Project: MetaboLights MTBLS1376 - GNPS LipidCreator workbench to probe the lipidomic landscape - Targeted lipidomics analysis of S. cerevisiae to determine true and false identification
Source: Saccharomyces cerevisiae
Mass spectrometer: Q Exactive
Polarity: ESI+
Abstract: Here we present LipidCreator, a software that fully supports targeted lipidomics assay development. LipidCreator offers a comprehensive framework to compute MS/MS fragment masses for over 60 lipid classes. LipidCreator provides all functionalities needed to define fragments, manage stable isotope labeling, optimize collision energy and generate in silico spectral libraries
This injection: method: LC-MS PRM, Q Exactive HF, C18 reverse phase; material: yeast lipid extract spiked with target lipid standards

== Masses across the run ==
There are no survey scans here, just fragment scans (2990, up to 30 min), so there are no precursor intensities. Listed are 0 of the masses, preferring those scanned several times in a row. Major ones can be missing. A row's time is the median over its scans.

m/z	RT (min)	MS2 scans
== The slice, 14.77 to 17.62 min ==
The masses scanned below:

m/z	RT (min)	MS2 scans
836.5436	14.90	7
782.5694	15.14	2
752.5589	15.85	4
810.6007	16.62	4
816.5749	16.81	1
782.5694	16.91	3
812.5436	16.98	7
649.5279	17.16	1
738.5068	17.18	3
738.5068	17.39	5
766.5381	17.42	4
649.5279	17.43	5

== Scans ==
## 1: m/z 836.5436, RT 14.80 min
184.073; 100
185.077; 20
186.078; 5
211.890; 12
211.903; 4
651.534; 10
C46H79NO10P+; most likely C46H78NO10P as [M+H]+. No structure assigned. Confidence 0.97. Class: Glycerophospholipids.
Peak assignments:
184.073 C5H15NO4P+

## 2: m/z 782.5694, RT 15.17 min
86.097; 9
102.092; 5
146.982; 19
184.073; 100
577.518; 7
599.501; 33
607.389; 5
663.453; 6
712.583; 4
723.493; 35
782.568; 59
Composition C42H82NNaO8P+; not identified further. Confidence 0.97. Class: Glycerophospholipids.
Peak assignments:
782.568 C42H82NNaO8P+ precursor
723.493 C39H73NaO8P+ loss of C3H9N
599.501 C37H68NaO4+
146.982 C2H5NaO4P+
102.092 C5H12NO+
86.097 C5H12N+

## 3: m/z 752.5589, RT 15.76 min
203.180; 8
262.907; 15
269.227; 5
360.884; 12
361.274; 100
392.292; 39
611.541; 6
Lipid PE O-38:5 (C43H78NO7P, [M+H]+); chains and positions are not fixed. Confidence 0.95.
Peak assignments:
611.541 C41H71O3+
392.292 C20H43NO4P+
361.274 C23H37O3+
269.227 C20H29+
203.180 C15H23+

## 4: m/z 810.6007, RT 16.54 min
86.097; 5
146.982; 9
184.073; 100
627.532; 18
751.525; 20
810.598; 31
Composition C44H86NNaO8P+; not identified further. Confidence 0.95. Class: Glycerophospholipids.
Peak assignments:
810.598 C44H86NNaO8P+ precursor
751.525 C41H77NaO8P+ loss of C3H9N
627.532 C39H72NaO4+
146.982 C2H5NaO4P+
86.097 C5H12N+

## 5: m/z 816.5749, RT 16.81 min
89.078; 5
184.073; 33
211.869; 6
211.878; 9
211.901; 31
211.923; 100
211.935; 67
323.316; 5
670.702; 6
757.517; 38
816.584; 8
Tentative composition C44H83NO10P+. The call may need more than this one scan. Some main peaks are unassigned, so the spectrum may be mixed.

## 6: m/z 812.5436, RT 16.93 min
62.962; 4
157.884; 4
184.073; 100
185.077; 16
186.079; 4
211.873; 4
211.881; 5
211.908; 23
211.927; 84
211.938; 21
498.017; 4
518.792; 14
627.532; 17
C44H79NO10P+; most likely C44H78NO10P as [M+H]+. No structure assigned. Some main peaks are unassigned, so the spectrum may be mixed.

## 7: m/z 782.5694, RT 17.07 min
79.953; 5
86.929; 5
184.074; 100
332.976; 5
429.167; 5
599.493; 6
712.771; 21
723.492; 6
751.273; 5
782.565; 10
C44H81NO8P+; most likely C44H80NO8P as [M+H]+. No structure assigned. Confidence 0.89. Class: Glycerophospholipids.
Peak assignments:
782.565 C44H81NO8P+ precursor
429.167 C20H30O8P+
184.074 C5H15NO4P+

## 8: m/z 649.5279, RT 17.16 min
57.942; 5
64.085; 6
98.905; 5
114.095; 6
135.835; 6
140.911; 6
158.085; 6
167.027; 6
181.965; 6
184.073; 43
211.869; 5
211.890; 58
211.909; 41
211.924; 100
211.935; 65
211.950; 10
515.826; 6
Tentative composition C35H74N2O6P+. Some main peaks are unassigned, so the spectrum may be mixed.

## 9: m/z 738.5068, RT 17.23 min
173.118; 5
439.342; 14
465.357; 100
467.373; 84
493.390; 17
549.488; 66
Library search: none. Ranked ion formulas (unconfirmed): C41H73NO8P+, score 0.88. The first would be C41H72NO8P as [M+H]+. Under C41H73NO8P+: peaks explained: 549.488 C35H65O4+, 493.390 C30H53O5+, 467.373 C28H51O5+, 465.357 C28H49O5+, 439.342 C26H47O5+, 173.118 C9H17O3+.

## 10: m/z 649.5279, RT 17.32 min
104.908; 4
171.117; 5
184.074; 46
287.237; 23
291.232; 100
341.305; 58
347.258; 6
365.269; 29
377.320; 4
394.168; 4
Tentatively the lipid SM 30:0;O2 (C35H73N2O6P, [M+H]+). This scan alone may not settle the call. Confidence 0.69.
Peak assignments:
347.258 C22H35O3+
341.305 C21H41O3+
291.232 C19H31O2+
287.237 C20H31O+
184.074 C5H15NO4P+
171.117 C13H15+

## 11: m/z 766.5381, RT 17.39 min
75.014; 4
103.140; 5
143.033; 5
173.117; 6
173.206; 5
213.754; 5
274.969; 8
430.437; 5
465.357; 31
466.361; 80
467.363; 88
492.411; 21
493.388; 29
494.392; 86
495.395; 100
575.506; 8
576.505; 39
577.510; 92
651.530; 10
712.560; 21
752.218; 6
Tentative composition C43H77NO8P+.

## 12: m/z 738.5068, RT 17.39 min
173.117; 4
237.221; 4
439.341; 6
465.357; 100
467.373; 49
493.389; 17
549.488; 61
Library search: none. Ranked ion formulas (unconfirmed): C41H73NO8P+, score 0.87. The first would be C41H72NO8P as [M+H]+. Under C41H73NO8P+: peaks explained: 549.488 C35H65O4+, 493.389 C30H53O5+, 467.373 C28H51O5+, 465.357 C28H49O5+, 237.221 C16H29O+, 173.117 C9H17O3+.

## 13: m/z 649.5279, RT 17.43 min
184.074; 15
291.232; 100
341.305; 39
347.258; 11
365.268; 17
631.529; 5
Likely the lipid SM 30:0;O2 (C35H73N2O6P, [M+H]+). This scan alone may not settle the call. Confidence 0.80.
Peak assignments:
347.258 C22H35O3+
341.305 C21H41O3+
291.232 C19H31O2+
184.074 C5H15NO4P+

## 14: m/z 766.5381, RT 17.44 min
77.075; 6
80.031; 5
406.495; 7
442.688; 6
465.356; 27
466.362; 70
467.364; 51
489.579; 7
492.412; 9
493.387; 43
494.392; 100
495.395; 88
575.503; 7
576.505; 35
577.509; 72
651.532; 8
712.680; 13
Tentative composition C43H77NO8P+.

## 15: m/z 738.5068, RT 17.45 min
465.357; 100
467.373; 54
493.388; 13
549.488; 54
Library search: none. Ranked ion formulas (unconfirmed): C41H73NO8P+, score 0.79. The first would be C41H72NO8P as [M+H]+. Under C41H73NO8P+: assigned ions: 549.488 C35H65O4+, 493.388 C30H53O5+, 467.373 C28H51O5+, 465.357 C28H49O5+.

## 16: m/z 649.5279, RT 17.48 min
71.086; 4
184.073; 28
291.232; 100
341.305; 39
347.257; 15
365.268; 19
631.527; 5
Likely the lipid SM 30:0;O2 (C35H73N2O6P, [M+H]+). This scan alone may not settle the call. Confidence 0.80.
Peak assignments:
347.257 C22H35O3+
341.305 C21H41O3+
291.232 C19H31O2+
184.073 C5H15NO4P+
71.086 C5H11+

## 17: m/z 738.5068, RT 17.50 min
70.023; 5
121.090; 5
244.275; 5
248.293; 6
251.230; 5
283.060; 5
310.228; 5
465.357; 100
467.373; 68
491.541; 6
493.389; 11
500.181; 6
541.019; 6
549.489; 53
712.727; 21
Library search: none. Ranked ion formulas (unconfirmed): C41H73NO8P+, score 0.70. The first would be C41H72NO8P as [M+H]+. Under C41H73NO8P+: assigned product ions: 549.489 C35H65O4+, 493.389 C30H53O5+, 467.373 C28H51O5+, 465.357 C28H49O5+, 283.060 C16H11O5+.

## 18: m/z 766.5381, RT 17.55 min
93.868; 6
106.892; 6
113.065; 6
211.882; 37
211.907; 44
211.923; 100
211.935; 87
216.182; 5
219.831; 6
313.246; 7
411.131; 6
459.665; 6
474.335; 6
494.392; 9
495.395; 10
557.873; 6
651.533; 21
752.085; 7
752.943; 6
Tentative composition C43H77NO8P+. Some main peaks are unassigned, so the spectrum may be mixed.

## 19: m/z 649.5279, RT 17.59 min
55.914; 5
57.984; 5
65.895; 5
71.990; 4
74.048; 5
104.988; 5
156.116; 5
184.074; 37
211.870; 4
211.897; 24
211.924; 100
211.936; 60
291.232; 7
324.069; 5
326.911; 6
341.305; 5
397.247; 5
Tentative composition C35H74N2O6P+. Some main peaks are unassigned, so the spectrum may be mixed.

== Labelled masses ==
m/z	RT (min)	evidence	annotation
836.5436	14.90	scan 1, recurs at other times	probably C46H78NO10P [M+H]+ (perhaps background, or a peak's tail)
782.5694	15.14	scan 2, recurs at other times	C42H82NNaO8P+ (perhaps background, or a peak's tail)
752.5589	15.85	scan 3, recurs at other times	PE O-38:5, C43H78NO7P [M+H]+ (perhaps background, or a peak's tail)
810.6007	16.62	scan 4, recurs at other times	C44H86NNaO8P+ (perhaps background, or a peak's tail)
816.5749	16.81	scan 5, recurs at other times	tentatively C44H83NO10P+ (the spectrum may be mixed) (perhaps background, or a peak's tail)
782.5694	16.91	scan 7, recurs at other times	probably C44H80NO8P [M+H]+ (perhaps background, or a peak's tail)
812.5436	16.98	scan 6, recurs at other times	probably C44H78NO10P [M+H]+ (the spectrum may be mixed) (perhaps background, or a peak's tail)
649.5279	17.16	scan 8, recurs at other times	tentatively C35H74N2O6P+ (the spectrum may be mixed) (perhaps background, or a peak's tail)
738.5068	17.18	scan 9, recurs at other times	unlabelled (perhaps background, or a peak's tail)
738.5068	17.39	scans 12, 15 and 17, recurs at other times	unlabelled (perhaps background, or a peak's tail)
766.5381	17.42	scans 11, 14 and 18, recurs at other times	tentatively C43H77NO8P+ (perhaps background, or a peak's tail)
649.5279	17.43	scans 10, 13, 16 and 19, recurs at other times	likely SM 30:0;O2, C35H73N2O6P [M+H]+ (perhaps background, or a peak's tail)